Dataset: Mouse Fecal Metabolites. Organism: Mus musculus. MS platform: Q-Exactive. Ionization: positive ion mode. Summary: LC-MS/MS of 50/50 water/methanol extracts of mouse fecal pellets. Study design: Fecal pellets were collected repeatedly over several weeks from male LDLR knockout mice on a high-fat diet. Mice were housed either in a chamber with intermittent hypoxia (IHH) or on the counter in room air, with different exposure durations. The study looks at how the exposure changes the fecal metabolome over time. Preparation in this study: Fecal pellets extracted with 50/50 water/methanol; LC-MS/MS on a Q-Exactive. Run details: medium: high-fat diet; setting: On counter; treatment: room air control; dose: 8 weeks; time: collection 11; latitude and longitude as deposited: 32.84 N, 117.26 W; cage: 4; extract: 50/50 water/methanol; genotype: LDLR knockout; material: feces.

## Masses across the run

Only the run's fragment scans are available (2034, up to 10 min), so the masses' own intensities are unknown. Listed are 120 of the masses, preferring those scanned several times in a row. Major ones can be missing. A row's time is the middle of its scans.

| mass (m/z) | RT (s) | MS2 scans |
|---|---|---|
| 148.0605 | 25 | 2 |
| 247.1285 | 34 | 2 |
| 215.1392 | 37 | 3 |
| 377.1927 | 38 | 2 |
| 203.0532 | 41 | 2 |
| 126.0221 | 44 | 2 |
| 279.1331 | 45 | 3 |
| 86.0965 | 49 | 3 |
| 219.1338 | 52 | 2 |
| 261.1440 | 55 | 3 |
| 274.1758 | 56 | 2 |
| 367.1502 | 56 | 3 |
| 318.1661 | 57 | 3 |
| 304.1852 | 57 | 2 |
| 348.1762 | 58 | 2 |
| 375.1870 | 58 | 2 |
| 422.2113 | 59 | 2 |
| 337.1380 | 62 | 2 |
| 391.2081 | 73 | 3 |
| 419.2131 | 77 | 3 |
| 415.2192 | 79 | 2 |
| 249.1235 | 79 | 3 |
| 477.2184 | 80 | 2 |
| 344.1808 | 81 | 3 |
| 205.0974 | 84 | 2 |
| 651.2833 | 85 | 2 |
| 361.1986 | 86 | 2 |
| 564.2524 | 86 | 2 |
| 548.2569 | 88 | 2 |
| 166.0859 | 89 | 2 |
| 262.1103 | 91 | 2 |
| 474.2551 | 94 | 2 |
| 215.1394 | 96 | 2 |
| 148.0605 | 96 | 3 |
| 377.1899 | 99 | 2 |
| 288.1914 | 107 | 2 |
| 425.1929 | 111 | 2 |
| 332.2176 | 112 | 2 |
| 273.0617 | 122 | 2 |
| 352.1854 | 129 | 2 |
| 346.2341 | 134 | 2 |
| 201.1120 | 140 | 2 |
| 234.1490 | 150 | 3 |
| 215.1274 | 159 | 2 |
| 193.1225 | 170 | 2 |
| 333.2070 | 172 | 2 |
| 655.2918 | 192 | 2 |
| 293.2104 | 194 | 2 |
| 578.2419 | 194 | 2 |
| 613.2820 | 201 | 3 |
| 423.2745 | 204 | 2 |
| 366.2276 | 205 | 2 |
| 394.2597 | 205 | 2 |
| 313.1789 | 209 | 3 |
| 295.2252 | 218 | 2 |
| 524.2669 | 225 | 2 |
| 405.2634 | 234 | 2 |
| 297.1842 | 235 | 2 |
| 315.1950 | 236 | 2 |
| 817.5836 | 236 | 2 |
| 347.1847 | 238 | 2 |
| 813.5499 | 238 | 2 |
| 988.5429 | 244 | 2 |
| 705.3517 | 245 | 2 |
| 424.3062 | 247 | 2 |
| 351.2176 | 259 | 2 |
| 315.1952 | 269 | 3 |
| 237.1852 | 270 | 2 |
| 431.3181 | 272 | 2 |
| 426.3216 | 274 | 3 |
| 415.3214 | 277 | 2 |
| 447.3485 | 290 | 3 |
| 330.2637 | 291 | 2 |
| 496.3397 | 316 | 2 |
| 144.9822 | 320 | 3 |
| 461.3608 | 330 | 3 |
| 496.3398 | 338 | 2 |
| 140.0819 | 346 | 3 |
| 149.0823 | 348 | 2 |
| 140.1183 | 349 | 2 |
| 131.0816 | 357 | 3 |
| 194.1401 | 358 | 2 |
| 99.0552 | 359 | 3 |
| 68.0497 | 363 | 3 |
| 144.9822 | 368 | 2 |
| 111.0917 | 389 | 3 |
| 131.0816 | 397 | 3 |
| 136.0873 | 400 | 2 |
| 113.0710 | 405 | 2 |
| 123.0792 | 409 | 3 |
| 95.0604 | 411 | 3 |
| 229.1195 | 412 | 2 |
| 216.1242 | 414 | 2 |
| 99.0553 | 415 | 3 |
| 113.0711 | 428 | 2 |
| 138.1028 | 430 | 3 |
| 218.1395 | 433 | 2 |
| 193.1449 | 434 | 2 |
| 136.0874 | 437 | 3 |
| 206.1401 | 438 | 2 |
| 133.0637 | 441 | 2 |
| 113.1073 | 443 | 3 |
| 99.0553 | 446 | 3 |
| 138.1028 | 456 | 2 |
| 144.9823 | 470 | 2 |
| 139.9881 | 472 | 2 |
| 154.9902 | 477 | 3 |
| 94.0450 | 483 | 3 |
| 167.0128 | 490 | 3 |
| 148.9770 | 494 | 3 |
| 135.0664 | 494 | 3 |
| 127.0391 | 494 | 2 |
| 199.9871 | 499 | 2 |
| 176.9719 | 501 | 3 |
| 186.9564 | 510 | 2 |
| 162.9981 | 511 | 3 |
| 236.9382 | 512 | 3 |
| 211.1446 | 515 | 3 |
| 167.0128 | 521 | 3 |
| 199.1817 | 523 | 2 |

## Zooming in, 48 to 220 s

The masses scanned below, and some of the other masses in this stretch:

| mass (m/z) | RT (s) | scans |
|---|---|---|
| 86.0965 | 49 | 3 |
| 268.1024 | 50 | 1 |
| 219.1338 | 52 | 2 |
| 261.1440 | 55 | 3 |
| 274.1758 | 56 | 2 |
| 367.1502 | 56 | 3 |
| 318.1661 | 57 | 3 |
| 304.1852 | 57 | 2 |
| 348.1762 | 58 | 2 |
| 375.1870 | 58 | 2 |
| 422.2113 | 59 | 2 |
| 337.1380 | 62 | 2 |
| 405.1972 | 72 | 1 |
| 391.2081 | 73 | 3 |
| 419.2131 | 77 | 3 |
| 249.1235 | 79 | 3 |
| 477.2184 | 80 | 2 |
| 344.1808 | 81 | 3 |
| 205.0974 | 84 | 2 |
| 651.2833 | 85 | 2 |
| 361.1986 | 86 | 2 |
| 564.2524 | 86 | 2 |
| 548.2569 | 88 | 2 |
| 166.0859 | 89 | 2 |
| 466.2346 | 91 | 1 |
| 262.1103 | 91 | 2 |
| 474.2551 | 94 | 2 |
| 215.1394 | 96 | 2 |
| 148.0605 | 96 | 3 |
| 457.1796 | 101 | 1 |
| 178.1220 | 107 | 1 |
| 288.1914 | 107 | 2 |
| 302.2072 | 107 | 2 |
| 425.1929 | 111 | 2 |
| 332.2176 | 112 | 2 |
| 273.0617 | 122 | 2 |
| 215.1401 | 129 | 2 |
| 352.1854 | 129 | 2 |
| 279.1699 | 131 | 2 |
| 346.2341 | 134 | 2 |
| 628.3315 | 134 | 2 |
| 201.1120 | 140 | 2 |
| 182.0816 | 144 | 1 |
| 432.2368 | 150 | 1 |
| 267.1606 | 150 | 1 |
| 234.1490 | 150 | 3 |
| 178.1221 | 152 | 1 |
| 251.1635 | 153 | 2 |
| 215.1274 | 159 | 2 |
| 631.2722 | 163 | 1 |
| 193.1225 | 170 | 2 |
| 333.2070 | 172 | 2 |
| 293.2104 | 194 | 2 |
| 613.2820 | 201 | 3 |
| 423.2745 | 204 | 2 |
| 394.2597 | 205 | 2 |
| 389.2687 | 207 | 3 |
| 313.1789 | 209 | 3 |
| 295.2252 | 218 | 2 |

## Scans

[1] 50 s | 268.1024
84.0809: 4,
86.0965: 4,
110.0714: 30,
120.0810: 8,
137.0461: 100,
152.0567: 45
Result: Ion C10H14N5O4+, likely [M+H]+ of C10H13N5O4; structure open. A better scan would help confirm this.
Fragment ions:
  84.0809: C5H10N+
  110.0714: C5H8N3+
  120.0810: C8H10N+
  137.0461: C5H5N4O+
  152.0567: C5H6N5O+
Candidates for C10H13N5O4 [M+H]+, with the chance of each:
  2'-Deoxyguanosine, N=c1nc(O)c2ncn(C3CC(O)C(CO)O3)c2[nH]1 0.28
  not listed 0.72

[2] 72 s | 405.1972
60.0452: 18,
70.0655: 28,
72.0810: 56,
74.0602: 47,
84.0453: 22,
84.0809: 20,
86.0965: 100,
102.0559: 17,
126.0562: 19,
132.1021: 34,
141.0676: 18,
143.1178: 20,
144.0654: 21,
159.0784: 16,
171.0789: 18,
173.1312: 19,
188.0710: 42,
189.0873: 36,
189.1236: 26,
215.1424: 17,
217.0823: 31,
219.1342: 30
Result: Ion C16H29N4O8+, likely [M+H]+ of C16H28N4O8; structure open. A better scan would help confirm this.
Fragment ions:
  60.0452: C2H6NO+
  70.0655: C4H8N+
  72.0810: C4H10N+
  74.0602: C3H8NO+
  84.0453: C4H6NO+
  84.0809: C5H10N+
  86.0965: C5H12N+
  102.0559: C4H8NO2+
  132.1021: C6H14NO2+
  143.1178: C7H15N2O+
  144.0654: C6H10NO3+
  159.0784: C9H9N3+•
  171.0789: C10H9N3+•
  188.0710: C11H10NO2+
  189.0873: C7H13N2O4+
  189.1236: C8H17N2O3+
  217.0823: C8H13N2O5+
  219.1342: C9H19N2O4+

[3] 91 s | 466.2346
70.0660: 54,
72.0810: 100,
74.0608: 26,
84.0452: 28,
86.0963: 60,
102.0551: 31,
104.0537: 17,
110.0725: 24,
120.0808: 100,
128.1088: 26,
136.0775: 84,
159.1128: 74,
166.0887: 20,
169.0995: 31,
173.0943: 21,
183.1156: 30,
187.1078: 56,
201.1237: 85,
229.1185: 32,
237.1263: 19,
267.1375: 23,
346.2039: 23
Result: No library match. Formula: undetermined. Small ions: 120.0808 C8H10N+, 102.0551 C4H8NO2+, 86.0963 C5H12N+, 84.0452 C4H6NO+, 74.0608 C3H8NO+, 72.0810 C4H10N+, 70.0660 C4H8N+. Possible markers: 120.0808 (phenylalanine immonium), 86.0963 (leucine or isoleucine immonium), 84.0452 (glutamate or glutamine fragment).

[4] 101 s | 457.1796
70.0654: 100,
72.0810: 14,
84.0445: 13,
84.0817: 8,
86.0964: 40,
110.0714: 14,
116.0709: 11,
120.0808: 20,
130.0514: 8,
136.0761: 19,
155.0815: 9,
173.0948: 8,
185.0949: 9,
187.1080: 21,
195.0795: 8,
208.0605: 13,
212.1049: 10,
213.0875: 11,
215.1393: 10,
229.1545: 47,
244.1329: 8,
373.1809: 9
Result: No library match. Formula: undetermined. Small ions: 136.0761 C8H10NO+, 120.0808 C8H10N+, 116.0709 C5H10NO2+, 86.0964 C5H12N+, 84.0817 C5H10N+, 84.0445 C4H6NO+, 72.0810 C4H10N+, 70.0654 C4H8N+. Possible markers: 136.0761 (tyrosine immonium), 120.0808 (phenylalanine immonium), 86.0964 (leucine or isoleucine immonium).

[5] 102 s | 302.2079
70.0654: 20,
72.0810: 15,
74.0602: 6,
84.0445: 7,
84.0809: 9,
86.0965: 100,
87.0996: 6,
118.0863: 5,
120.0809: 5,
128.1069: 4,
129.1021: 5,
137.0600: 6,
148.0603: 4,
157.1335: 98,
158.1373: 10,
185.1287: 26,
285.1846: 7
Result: Ion C14H28N3O4+, likely [M+H]+ of C14H27N3O4; structure open.
Fragment ions:
  70.0654: C4H8N+
  72.0810: C4H10N+
  74.0602: C3H8NO+
  84.0445: C4H6NO+
  84.0809: C5H10N+
  86.0965: C5H12N+
  118.0863: C5H12NO2+
  120.0809: C8H10N+
  128.1069: C7H14NO+
  129.1021: C6H13N2O+
  137.0600: C8H9O2+
  148.0603: C5H10NO4+
  157.1335: C8H17N2O+
  185.1287: C9H17N2O2+
Candidates for C14H27N3O4 [M+H]+, with the chance of each:
  Ala-Ile-Val, CCC(C)C(NC(=O)C(C)N)C(=O)NC(C(=O)O)C(C)C 0.11
  Ala-Leu-Val, CC(C)CC(NC(=O)C(C)N)C(=O)NC(C(=O)O)C(C)C 0.05
  not listed 0.84

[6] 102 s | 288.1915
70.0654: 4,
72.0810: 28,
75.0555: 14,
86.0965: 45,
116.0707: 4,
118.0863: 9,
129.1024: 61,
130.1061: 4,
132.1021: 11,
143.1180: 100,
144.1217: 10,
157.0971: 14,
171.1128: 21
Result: Ion C13H26N3O4+, likely [M+H]+ of C13H25N3O4; structure open.
Fragment ions:
  70.0654: C4H8N+
  72.0810: C4H10N+
  75.0555: C2H7N2O+
  86.0965: C5H12N+
  116.0707: C5H10NO2+
  118.0863: C5H12NO2+
  129.1024: C6H13N2O+
  132.1021: C6H14NO2+
  143.1180: C7H15N2O+
  157.0971: C7H13N2O2+
  171.1128: C8H15N2O2+
Candidates for C13H25N3O4 [M+H]+, with the chance of each:
  Gly-Ile-Val, CCC(C)C(NC(=O)CN)C(=O)NC(C(=O)O)C(C)C 0.23
  Gly-Leu-Val, CC(C)CC(NC(=O)CN)C(=O)NC(C(=O)O)C(C)C 0.07
  not listed 0.70

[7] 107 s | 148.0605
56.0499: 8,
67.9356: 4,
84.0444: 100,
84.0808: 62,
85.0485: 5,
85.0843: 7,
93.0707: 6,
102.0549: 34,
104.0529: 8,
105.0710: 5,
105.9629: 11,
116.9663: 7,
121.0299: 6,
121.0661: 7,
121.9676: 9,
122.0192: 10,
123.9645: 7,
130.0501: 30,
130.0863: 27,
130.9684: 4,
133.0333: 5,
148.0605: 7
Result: Best structure, with high confidence: glutamic acid, NC(CCC(=O)O)C(=O)O (C5H9NO4, [M+H]+).
Fragment ions:
  56.0499: C3H6N+ loss of C2H4O4
  84.0444: C4H6NO+ loss of CH2O2 + H2O
  102.0549: C4H8NO2+ loss of CH2O2
  130.0501: C5H8NO3+ loss of H2O
  148.0605: precursor
Candidates for C5H9NO4 [M+H]+, with the chance of each:
  glutamic acid, NC(CCC(=O)O)C(=O)O 0.95
  not listed 0.05

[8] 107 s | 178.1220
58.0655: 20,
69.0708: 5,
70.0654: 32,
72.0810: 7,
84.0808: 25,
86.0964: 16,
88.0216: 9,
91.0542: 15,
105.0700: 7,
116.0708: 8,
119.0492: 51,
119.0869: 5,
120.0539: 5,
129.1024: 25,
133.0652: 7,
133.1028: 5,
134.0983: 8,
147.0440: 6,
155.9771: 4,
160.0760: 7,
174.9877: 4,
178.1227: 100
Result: Composition C11H16NO+; not identified further.
Fragment ions:
  58.0655: C3H8N+
  69.0708: C5H9+
  70.0654: C4H8N+
  72.0810: C4H10N+
  84.0808: C5H10N+ loss of C6H6O
  86.0964: C5H12N+ loss of C6H4O
  91.0542: C7H7+ loss of C4H9NO
  105.0700: C8H9+ loss of C3H7NO
  119.0492: C8H7O+ loss of C3H9N
  133.0652: C9H9O+ loss of C2H7N
  178.1227: precursor
Candidates for C11H16NO [M]+, with the chance of each:
  (2-formylphenyl)methyl-trimethylazanium, C[N+](C)(C)Cc1ccccc1C=O 0.28
  (3-formylphenyl)methyl-trimethylazanium, C[N+](C)(C)Cc1cccc(C=O)c1 0.22
  trimethyl(phenacyl)azanium, C[N+](C)(C)CC(=O)c1ccccc1 0.10
  not listed 0.40

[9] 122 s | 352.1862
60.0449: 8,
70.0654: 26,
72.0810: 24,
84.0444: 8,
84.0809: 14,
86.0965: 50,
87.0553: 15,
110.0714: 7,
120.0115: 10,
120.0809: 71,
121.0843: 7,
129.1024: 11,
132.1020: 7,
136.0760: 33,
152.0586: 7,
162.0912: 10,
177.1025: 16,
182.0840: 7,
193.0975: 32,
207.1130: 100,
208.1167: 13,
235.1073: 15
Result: Ion C17H26N3O5+, likely [M+H]+ of C17H25N3O5; structure open.
Fragment ions:
  60.0449: C2H6NO+
  70.0654: C4H8N+
  72.0810: C4H10N+
  84.0444: C4H6NO+
  84.0809: C5H10N+
  86.0965: C5H12N+
  87.0553: C3H7N2O+
  110.0714: C5H8N3+
  120.0809: C8H10N+
  129.1024: C6H13N2O+
  132.1020: C6H14NO2+
  136.0760: C8H10NO+
  162.0912: C10H12NO+
  177.1025: C10H13N2O+
  193.0975: C10H13N2O2+
  207.1130: C11H15N2O2+
  235.1073: C12H15N2O3+

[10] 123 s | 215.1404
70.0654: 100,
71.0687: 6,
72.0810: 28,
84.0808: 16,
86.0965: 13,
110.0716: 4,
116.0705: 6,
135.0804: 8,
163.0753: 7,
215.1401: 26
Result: Level 3: C10H18N2O3 | [M+H]+ | H-Pro-Val-OH or isomer | CC(C)C(NC(=O)C1CCCN1)C(=O)O.
Fragment ions:
  70.0654: C4H8N+
  72.0810: C4H10N+
  84.0808: C5H10N+
  86.0965: C5H12N+
  116.0705: C5H10NO2+ loss of C5H9NO
  135.0804: C9H11O+
  215.1401: precursor

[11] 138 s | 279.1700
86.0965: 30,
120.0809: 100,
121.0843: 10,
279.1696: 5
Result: Putatively H-Phe-Leu-OH (C15H22N2O3, [M+H]+): CC(C)CC(NC(=O)C(N)Cc1ccccc1)C(=O)O Ambiguous: Phenylalanylisoleucine (CCC(C)C(NC(=O)C(N)Cc1ccccc1)C(=O)O) fits too.
Fragment ions:
  86.0965: C5H12N+
  120.0809: C8H10N+
  279.1696: precursor

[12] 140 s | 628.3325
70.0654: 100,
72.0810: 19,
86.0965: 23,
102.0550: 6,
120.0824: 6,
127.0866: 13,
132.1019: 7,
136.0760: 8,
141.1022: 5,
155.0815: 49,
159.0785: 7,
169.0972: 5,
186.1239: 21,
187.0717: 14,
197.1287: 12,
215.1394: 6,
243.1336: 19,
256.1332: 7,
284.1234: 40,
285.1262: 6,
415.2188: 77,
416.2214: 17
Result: Ion C27H46N7O10+, likely [M+H]+ of C27H45N7O10; structure open. Class: Carboxylic acids and derivatives.
Fragment ions:
  70.0654: C4H8N+
  72.0810: C4H10N+
  86.0965: C5H12N+
  102.0550: C4H8NO2+
  127.0866: C6H11N2O+
  132.1019: C6H14NO2+
  136.0760: C8H10NO+
  141.1022: C7H13N2O+
  155.0815: C7H11N2O2+
  169.0972: C8H13N2O2+
  186.1239: C8H16N3O2+
  197.1287: C10H17N2O2+
  215.1394: C10H19N2O3+
  243.1336: C11H19N2O4+
  256.1332: C16H18NO2+
  284.1234: C12H18N3O5+
  415.2188: C18H31N4O7+

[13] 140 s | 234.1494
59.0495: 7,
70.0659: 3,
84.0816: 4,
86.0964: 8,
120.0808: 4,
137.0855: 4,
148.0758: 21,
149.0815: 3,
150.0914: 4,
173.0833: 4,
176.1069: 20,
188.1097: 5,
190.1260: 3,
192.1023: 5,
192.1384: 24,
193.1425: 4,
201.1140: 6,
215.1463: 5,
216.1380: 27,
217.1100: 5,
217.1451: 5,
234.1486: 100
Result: Composition C14H20NO2+; not identified further.
Fragment ions:
  59.0495: C3H7O+
  70.0659: C4H8N+
  84.0816: C5H10N+
  86.0964: C5H12N+
  120.0808: C8H10N+
  148.0758: C9H10NO+ loss of C5H10O
  150.0914: C9H12NO+ loss of C5H8O
  173.0833: C11H11NO+•
  176.1069: C11H14NO+ loss of C3H6O
  192.1023: C11H14NO2+ loss of C3H6
  192.1384: C12H18NO+ loss of C2H2O
  201.1140: C13H15NO+•
  216.1380: C14H18NO+ loss of H2O
  217.1451: C14H19NO+•
  234.1486: precursor

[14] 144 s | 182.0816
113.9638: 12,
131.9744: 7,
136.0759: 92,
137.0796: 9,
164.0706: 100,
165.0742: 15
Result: Ion C9H12NO3+, likely [M+H]+ of C9H11NO3; structure open.
Fragment ions:
  136.0759: C8H10NO+ loss of CH2O2
  164.0706: C9H10NO2+ loss of H2O

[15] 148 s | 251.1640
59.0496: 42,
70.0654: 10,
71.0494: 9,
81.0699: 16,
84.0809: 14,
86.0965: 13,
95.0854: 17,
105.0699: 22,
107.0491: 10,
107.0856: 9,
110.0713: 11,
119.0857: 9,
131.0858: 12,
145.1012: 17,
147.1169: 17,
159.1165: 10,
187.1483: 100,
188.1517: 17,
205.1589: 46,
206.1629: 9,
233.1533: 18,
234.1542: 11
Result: Ion C15H23O3+; neutral C15H22O3, RDBE 5; structure open.
Fragment ions:
  59.0496: C3H7O+
  71.0494: C4H7O+
  81.0699: C6H9+
  95.0854: C7H11+
  105.0699: C8H9+
  107.0491: C7H7O+
  107.0856: C8H11+
  119.0857: C9H11+
  131.0858: C10H11+
  145.1012: C11H13+
  147.1169: C11H15+
  159.1165: C12H15+ loss of C3H8O3
  187.1483: C14H19+ loss of CH2O2 + H2O
  205.1589: C14H21O+ loss of CH2O2
  233.1533: C15H21O2+ loss of H2O

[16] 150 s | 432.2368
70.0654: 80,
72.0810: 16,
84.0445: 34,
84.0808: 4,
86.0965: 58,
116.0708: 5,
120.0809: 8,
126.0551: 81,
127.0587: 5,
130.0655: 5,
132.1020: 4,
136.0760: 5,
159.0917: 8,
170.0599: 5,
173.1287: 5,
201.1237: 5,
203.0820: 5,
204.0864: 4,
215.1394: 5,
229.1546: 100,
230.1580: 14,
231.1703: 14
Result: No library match. Formula: undetermined. Small ions: 159.0917 C10H11N2+, 136.0760 C8H10NO+, 120.0809 C8H10N+, 86.0965 C5H12N+, 84.0445 C4H6NO+, 72.0810 C4H10N+, 70.0654 C4H8N+. Possible markers: 86.0965 (leucine or isoleucine immonium), 84.0445 (glutamate or glutamine fragment), 70.0654 (proline immonium).

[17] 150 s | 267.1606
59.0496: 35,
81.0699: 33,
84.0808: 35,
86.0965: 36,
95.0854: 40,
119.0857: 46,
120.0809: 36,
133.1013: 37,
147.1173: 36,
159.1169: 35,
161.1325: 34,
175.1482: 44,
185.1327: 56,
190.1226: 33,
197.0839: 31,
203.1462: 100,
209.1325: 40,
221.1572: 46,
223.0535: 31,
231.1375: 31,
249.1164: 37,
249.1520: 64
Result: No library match. Formula: undetermined. Small ions: 161.1325 C12H17+, 159.1169 C12H15+, 147.1173 C11H15+, 133.1013 C10H13+, 120.0809 C8H10N+, 119.0857 C9H11+, 95.0854 C7H11+, 86.0965 C5H12N+, 84.0808 C5H10N+, 81.0699 C6H9+, 59.0496 C3H7O+. Possible markers: 120.0809 (phenylalanine immonium), 86.0965 (leucine or isoleucine immonium), 84.0808 (lysine or pipecolate immonium).

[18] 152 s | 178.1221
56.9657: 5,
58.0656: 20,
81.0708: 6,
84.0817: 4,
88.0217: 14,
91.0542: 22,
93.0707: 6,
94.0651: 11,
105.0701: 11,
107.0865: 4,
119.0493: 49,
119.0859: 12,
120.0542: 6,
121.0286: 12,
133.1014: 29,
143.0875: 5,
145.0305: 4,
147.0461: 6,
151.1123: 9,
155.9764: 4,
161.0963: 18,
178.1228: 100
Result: Composition C11H16NO+; not identified further.
Fragment ions:
  58.0656: C3H8N+
  81.0708: C6H9+ loss of C5H7NO
  84.0817: C5H10N+ loss of C6H6O
  91.0542: C7H7+ loss of C4H9NO
  93.0707: C7H9+ loss of C4H7NO
  94.0651: C6H8N+ loss of C5H8O
  105.0701: C8H9+ loss of C3H7NO
  107.0865: C8H11+ loss of C3H5NO
  119.0493: C8H7O+ loss of C3H9N
  119.0859: C9H11+ loss of C2H5NO
  133.1014: C10H13+ loss of CH3NO
  151.1123: C10H15O+ loss of HCN
  161.0963: C11H13O+ loss of NH3
  178.1228: precursor
Candidates for C11H16NO [M]+, with the chance of each:
  (2-formylphenyl)methyl-trimethylazanium, C[N+](C)(C)Cc1ccccc1C=O 0.16
  trimethyl(phenacyl)azanium, C[N+](C)(C)CC(=O)c1ccccc1 0.09
  (3-formylphenyl)methyl-trimethylazanium, C[N+](C)(C)Cc1cccc(C=O)c1 0.06
  not listed 0.69

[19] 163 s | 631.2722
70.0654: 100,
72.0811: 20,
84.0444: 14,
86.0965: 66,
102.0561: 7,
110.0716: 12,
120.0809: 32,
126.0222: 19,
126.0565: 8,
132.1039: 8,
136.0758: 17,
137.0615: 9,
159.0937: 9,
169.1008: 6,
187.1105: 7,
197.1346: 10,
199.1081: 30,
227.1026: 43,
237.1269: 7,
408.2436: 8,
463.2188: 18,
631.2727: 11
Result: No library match. Formula: undetermined. Small ions: 169.1008 C13H13+, 120.0809 C8H10N+, 86.0965 C5H12N+, 84.0444 C4H6NO+, 72.0811 C4H10N+, 70.0654 C4H8N+. Possible markers: 120.0809 (phenylalanine immonium), 86.0965 (leucine or isoleucine immonium), 70.0654 (proline immonium).

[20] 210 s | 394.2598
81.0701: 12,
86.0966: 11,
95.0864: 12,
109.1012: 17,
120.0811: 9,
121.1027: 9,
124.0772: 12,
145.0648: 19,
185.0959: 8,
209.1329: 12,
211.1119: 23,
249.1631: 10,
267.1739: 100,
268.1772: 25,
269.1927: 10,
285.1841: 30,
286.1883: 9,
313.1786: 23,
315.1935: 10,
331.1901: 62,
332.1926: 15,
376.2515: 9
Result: Composition C22H36NO5+; not identified further.
Fragment ions:
  81.0701: C6H9+
  95.0864: C7H11+
  109.1012: C8H13+
  145.0648: C10H9O+
  185.0959: C13H13O+
  209.1329: C16H17+
  211.1119: C15H15O+
  249.1631: C19H21+
  267.1739: C19H23O+
  285.1841: C19H25O2+
  313.1786: C20H25O3+
  331.1901: C20H27O4+

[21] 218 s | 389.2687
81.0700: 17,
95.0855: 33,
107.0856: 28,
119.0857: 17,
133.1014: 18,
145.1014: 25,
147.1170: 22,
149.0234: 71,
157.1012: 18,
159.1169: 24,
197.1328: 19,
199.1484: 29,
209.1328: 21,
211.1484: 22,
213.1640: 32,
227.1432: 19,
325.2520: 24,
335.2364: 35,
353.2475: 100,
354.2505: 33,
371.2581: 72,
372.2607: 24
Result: Composition C24H37O4+; not identified further. May be an in-source fragment.
Fragment ions:
  81.0700: C6H9+
  95.0855: C7H11+
  107.0856: C8H11+
  119.0857: C9H11+
  133.1014: C10H13+
  145.1014: C11H13+
  147.1170: C11H15+
  149.0234: C8H5O3+
  157.1012: C12H13+
  159.1169: C12H15+
  197.1328: C15H17+
  199.1484: C15H19+
  209.1328: C16H17+
  211.1484: C16H19+
  213.1640: C16H21+
  227.1432: C16H19O+
  325.2520: C23H33O+ loss of CH2O2 + H2O
  335.2364: C24H31O+ loss of 3 H2O
  353.2475: C24H33O2+ loss of 2 H2O
  371.2581: C24H35O3+ loss of H2O

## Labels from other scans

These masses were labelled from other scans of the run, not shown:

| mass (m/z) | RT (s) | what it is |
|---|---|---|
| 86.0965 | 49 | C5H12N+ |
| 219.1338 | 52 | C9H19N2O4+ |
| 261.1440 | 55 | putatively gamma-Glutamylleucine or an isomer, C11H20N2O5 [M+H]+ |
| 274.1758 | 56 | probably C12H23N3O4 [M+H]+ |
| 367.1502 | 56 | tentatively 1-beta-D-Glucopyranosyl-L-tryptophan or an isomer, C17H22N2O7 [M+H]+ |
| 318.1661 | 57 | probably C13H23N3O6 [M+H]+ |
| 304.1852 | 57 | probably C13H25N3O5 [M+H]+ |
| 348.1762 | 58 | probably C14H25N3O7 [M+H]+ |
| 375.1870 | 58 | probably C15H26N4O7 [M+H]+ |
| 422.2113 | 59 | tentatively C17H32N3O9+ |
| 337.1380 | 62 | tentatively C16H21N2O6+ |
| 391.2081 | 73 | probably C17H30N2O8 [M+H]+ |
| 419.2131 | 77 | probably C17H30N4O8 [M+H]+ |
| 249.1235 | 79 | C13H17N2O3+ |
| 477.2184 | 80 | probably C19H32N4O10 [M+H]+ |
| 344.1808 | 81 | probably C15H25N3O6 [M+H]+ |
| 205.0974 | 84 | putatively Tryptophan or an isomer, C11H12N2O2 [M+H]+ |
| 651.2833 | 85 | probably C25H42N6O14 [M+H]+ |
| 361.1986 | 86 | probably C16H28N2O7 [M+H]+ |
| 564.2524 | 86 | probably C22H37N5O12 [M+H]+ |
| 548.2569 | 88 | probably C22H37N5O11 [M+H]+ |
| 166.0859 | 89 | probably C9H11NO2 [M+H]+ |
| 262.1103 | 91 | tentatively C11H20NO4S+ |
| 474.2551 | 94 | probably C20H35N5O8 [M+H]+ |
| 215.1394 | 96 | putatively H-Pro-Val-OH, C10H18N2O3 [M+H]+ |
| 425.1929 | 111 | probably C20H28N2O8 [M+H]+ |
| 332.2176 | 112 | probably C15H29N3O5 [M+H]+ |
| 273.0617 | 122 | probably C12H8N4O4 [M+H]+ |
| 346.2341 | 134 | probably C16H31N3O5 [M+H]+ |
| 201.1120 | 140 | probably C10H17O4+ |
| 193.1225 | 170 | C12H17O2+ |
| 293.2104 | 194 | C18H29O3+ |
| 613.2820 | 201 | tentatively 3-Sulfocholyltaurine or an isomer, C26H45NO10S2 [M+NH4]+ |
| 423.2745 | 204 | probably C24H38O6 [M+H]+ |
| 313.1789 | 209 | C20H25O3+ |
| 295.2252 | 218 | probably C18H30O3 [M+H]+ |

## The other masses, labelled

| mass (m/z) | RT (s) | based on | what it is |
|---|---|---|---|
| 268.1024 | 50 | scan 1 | probably C10H13N5O4 [M+H]+ |
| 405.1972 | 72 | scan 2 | probably C16H28N4O8 [M+H]+ |
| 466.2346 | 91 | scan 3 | unassigned |
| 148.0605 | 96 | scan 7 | glutamic acid, C5H9NO4 [M+H]+ |
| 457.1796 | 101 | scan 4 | unassigned |
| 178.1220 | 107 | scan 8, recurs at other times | C11H16NO+ (perhaps background, or a peak's tail) |
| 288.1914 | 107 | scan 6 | probably C13H25N3O4 [M+H]+ |
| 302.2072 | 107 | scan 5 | probably C14H27N3O4 [M+H]+ |
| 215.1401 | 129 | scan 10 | tentatively H-Pro-Val-OH or an isomer, C10H18N2O3 [M+H]+ |
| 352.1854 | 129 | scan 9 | probably C17H25N3O5 [M+H]+ |
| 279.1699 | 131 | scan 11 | putatively H-Phe-Leu-OH or an isomer, C15H22N2O3 [M+H]+ |
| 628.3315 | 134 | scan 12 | probably C27H45N7O10 [M+H]+ |
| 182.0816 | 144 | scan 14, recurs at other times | probably C9H11NO3 [M+H]+ (perhaps background, or a peak's tail) |
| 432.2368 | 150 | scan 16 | unassigned |
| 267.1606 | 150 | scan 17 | unassigned |
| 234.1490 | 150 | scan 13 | C14H20NO2+ |
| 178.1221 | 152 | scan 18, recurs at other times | C11H16NO+ (perhaps background, or a peak's tail) |
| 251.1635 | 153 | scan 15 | C15H23O3+ |
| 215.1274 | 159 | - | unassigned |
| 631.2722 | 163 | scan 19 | unassigned |
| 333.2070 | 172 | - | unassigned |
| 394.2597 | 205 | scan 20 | C22H36NO5+ |
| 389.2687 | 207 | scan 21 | C24H37O4+ |